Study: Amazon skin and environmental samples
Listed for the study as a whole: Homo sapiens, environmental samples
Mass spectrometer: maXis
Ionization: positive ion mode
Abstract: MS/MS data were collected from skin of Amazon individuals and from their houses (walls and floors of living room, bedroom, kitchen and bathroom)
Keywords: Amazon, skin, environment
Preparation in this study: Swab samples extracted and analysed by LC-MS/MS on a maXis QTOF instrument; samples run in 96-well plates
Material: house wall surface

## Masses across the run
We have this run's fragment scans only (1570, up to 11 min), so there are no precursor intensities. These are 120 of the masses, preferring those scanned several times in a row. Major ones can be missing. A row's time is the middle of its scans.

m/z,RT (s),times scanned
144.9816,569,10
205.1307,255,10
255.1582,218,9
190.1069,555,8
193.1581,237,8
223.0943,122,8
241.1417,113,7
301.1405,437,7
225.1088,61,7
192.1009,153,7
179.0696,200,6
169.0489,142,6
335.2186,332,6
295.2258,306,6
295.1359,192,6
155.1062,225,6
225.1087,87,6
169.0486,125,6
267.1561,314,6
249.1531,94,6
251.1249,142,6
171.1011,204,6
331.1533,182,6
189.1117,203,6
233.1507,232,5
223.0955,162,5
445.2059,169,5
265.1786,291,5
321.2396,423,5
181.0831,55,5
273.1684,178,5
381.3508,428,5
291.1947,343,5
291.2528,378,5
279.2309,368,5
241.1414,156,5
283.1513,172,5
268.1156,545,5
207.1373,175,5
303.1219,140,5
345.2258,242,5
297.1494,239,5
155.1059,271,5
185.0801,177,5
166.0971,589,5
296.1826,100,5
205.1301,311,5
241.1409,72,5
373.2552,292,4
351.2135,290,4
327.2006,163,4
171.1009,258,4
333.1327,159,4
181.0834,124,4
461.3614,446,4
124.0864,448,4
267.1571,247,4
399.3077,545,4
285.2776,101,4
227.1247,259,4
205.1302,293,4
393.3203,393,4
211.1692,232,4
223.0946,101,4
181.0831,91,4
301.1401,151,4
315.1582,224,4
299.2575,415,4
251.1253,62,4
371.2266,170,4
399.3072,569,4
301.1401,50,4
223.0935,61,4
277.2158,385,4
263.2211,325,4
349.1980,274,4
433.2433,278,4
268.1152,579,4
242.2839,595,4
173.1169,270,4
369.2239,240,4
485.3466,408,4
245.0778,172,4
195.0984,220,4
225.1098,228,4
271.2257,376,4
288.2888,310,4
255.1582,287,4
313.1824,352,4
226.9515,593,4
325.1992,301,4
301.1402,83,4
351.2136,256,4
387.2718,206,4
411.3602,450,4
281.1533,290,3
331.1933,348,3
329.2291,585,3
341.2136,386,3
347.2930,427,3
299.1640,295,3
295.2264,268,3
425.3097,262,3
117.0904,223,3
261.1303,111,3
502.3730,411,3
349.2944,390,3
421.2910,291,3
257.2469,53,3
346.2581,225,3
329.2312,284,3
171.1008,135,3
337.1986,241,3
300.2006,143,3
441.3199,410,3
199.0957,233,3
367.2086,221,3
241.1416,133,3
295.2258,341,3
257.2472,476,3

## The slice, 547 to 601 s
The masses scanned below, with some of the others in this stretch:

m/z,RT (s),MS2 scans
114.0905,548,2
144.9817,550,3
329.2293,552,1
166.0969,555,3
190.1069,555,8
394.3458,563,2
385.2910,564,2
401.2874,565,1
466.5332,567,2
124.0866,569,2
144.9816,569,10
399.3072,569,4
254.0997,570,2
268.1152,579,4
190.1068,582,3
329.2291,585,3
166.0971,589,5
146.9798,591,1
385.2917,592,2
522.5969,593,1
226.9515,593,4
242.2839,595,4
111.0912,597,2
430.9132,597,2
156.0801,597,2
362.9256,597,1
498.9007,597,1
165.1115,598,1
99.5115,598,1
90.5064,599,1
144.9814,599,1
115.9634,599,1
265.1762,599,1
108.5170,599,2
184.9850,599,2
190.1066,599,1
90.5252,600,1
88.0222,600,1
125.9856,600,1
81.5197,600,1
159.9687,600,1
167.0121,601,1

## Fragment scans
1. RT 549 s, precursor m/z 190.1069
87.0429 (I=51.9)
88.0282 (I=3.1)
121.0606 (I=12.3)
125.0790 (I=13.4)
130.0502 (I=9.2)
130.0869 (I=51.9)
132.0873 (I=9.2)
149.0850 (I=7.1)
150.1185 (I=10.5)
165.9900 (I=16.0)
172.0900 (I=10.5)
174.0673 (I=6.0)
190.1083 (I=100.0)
Best ion formula, uncertain: C8H16NO4+.

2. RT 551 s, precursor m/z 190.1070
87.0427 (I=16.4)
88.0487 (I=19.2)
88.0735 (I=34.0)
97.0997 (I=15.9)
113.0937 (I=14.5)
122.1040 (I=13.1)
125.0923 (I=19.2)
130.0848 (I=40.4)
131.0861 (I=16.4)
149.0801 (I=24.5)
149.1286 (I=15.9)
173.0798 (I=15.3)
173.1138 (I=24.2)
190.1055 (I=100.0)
Neutral losses: NH3 to 173.0798, C2H4O2 to 130.0848.

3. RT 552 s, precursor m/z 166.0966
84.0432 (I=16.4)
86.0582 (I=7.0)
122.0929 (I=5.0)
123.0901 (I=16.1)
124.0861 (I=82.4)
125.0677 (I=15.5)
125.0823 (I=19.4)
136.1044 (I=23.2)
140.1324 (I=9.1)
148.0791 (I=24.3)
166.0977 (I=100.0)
Best ion formula, uncertain: C8H12N3O+. This scan alone may not settle the call.

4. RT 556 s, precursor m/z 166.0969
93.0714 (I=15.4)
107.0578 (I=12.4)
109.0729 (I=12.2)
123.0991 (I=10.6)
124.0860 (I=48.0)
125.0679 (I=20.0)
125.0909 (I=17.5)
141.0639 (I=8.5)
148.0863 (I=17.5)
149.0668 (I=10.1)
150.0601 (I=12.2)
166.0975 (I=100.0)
Best ion formula, uncertain: C8H12N3O+. This scan alone may not settle the call.

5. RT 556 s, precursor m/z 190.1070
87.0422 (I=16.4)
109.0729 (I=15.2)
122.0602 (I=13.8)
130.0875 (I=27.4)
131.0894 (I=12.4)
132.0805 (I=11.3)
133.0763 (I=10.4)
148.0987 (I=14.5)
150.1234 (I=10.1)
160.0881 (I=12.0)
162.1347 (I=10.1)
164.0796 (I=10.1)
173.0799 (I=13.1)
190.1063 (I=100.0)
Best ion formula, uncertain: C8H16NO4+.

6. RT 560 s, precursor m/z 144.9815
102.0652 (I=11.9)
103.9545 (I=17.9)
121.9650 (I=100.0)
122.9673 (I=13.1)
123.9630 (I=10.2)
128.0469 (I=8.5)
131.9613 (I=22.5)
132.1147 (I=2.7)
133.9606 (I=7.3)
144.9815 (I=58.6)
Reads as inorganic or metal-containing ion. Confidence 0.80.

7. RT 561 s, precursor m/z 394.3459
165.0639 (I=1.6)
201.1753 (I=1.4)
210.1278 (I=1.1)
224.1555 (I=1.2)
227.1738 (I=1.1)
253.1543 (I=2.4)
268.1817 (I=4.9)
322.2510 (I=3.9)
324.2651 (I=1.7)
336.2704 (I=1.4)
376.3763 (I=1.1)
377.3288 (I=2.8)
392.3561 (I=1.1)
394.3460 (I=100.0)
Not annotated.

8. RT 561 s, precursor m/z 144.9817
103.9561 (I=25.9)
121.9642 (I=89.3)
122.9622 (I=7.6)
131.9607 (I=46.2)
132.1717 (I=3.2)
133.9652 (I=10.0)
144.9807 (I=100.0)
Reads as inorganic or metal-containing ion. Confidence 0.80.

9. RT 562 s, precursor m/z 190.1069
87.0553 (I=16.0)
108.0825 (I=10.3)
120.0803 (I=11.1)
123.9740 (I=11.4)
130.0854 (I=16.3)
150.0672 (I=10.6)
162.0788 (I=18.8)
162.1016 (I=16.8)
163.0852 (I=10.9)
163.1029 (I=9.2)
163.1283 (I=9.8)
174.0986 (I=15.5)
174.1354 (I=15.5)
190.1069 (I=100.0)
Best ion formula, uncertain: C8H16NO4+. This scan alone may not settle the call.

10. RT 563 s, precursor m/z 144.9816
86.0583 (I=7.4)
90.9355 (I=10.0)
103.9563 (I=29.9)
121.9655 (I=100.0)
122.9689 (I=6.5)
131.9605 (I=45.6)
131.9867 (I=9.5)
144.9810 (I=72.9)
Likely iron adduct ion: FeC3H7NO2+. Confidence 0.95.

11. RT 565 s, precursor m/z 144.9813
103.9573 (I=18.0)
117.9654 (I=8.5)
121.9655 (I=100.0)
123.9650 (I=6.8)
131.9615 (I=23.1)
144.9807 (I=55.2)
Reads as inorganic or metal-containing ion. Confidence 0.80.

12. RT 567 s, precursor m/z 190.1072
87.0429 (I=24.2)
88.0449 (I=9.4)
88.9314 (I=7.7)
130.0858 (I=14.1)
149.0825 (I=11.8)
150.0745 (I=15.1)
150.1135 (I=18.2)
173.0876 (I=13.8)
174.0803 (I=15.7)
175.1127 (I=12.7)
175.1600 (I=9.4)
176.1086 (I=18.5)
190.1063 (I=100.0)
Ion formula C8H16NO4+; adduct and structure open. This scan alone may not settle the call.

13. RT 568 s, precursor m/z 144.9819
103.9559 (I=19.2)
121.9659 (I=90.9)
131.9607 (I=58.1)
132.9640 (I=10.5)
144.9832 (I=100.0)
Likely iron adduct ion: FeC3H7NO2+. Confidence 0.95.

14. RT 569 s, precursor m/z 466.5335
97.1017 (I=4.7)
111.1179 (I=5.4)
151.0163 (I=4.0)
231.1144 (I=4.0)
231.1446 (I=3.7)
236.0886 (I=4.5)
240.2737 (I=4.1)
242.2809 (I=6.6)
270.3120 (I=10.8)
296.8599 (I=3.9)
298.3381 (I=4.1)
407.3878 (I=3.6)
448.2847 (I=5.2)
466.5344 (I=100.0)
Best ion formula, uncertain: C32H68N+. This scan alone may not settle the call.

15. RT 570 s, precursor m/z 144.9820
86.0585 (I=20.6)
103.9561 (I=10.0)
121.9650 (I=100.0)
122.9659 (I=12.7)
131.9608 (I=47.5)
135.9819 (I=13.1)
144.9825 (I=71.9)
Likely iron adduct ion: FeC3H7NO2+. Confidence 0.95.

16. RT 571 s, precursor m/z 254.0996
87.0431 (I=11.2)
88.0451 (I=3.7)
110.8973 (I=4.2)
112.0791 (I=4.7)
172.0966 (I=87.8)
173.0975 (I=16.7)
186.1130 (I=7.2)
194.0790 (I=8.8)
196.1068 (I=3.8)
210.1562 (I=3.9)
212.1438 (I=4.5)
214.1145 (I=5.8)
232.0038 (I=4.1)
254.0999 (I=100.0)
C10H17NNaO5+; most likely C10H17NO5 as [M+Na]+. No structure assigned. Confidence 0.87.
Annotated peaks:
- 254.0999: C10H17NNaO5+ precursor
- 194.0790: C8H13NNaO3+ loss of C2H4O2
- 186.1130: C9H16NO3+ loss of CHNaO2
- 172.0966: C8H14NO3+ loss of C2H3NaO2
- 87.0431: C4H7O2+ loss of C6H10NNaO3
Ranked candidates for C10H17NO5 [M+Na]+:
- 0.42 2-[acetyl(2-acetyloxyethyl)amino]ethyl acetate, CC(=O)OCCN(CCOC(C)=O)C(C)=O
- 0.04 (2-acetamido-3-acetyloxybutyl) acetate, CC(=O)NC(COC(C)=O)C(C)OC(C)=O
- 0.03 CC(=O)OCC(COC(C)=O)N(C)C(C)=O (in silico)
- 0.51 none of these

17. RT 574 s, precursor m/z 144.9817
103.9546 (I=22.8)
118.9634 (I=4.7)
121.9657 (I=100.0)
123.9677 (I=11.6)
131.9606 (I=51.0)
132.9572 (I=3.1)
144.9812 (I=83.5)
Reads as inorganic or metal-containing ion. Confidence 0.80.

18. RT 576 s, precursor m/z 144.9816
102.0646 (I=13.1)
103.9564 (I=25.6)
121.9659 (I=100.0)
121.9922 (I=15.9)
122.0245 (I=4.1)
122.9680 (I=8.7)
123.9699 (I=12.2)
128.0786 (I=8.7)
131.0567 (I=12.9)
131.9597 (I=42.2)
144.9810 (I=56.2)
Likely iron adduct ion: FeC3H7NO2+. Confidence 0.95.

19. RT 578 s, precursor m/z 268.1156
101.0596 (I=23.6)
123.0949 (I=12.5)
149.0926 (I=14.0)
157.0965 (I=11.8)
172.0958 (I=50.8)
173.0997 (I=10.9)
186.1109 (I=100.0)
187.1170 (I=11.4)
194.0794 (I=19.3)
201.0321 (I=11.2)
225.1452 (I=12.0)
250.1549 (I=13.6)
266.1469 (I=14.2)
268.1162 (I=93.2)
C11H19NNaO5+; most likely C11H19NO5 as [M+Na]+. No structure assigned. This scan alone may not settle the call. Confidence 0.73.
Annotated peaks:
- 268.1162: C11H19NNaO5+ precursor
- 194.0794: C8H13NNaO3+ loss of C3H6O2
- 186.1109: C7H17NNaO3+ loss of C4H2O2
- 172.0958: C8H14NO3+ loss of C3H5NaO2
- 101.0596: C5H9O2+ loss of C6H10NNaO3

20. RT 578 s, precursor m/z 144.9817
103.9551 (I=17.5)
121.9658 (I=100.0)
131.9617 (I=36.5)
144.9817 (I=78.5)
Reads as inorganic or metal-containing ion. Confidence 0.80.

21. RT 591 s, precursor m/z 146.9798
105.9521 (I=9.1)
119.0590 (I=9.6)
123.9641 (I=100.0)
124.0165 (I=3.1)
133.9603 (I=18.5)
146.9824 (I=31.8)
Reads as inorganic or metal-containing ion. Confidence 0.80.

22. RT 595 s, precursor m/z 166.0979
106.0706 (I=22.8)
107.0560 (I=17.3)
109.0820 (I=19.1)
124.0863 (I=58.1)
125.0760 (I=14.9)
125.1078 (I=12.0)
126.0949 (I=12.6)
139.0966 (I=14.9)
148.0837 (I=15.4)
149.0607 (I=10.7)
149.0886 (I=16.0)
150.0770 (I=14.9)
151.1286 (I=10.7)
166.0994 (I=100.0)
Neutral losses: C2H2O to 124.0863. Fragments with one fitting formula: 124.0863 C6H10N3+.

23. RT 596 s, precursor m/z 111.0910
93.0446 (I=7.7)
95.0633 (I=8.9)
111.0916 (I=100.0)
Best ion formula, uncertain: C6H11N2+. This scan alone may not settle the call.

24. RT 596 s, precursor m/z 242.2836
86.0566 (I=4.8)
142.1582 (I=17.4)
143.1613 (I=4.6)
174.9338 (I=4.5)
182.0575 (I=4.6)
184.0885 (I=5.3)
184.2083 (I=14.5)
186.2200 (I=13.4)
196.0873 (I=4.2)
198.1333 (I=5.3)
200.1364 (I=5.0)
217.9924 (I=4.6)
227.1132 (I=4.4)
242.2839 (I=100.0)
[M]+ of C16H36N, probably Tetrabutylammonium, CCCC[N+](CCCC)(CCCC)CCCC.

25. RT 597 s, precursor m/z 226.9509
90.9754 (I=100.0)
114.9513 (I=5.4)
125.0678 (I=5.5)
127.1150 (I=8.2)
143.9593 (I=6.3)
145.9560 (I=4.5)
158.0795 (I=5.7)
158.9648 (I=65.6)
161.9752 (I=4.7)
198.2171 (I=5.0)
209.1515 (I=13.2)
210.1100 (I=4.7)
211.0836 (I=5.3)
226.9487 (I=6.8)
Reads as salt cluster ion. Confidence 0.97.

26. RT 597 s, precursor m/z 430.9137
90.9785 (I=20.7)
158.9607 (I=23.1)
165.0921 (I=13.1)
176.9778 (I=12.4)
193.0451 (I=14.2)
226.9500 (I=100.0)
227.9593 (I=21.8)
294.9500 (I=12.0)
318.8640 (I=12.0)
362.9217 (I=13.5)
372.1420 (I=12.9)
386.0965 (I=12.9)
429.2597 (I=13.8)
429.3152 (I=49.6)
Reads as salt cluster ion. This scan alone may not settle the call. Confidence 0.69.

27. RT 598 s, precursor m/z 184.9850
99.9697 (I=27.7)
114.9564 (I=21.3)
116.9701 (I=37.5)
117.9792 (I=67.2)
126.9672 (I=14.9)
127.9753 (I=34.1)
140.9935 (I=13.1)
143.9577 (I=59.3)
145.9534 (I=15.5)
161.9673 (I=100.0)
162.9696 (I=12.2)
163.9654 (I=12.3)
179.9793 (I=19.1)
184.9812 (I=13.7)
Reads as inorganic or metal-containing ion. Confidence 0.80.

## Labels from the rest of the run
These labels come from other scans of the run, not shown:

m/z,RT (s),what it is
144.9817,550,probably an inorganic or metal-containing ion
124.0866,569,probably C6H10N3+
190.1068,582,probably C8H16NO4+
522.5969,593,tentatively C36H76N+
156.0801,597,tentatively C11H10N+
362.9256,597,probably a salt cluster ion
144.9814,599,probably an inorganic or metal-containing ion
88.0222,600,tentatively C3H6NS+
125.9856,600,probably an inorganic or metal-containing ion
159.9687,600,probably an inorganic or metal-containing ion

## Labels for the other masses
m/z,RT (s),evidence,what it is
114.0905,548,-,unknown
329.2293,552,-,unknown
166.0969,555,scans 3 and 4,tentatively C8H12N3O+
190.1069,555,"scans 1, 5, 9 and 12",tentatively C8H16NO4+
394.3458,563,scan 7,unknown
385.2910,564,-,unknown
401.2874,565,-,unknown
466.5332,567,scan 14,tentatively C32H68N+
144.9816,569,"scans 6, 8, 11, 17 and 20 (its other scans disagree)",probably an inorganic or metal-containing ion
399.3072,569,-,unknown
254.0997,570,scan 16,probably C10H17NO5 [M+Na]+
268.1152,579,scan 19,probably C11H19NO5 [M+Na]+
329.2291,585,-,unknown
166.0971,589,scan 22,unknown
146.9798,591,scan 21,probably an inorganic or metal-containing ion
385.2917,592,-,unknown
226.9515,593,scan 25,probably a salt cluster ion
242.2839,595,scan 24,"likely Tetrabutylammonium, C16H36N [M]+, usually a lab contaminant"
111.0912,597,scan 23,tentatively C6H11N2+
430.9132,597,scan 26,probably a salt cluster ion
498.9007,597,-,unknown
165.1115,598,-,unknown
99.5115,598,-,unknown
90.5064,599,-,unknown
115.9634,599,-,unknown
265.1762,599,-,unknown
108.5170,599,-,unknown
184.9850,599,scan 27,probably an inorganic or metal-containing ion
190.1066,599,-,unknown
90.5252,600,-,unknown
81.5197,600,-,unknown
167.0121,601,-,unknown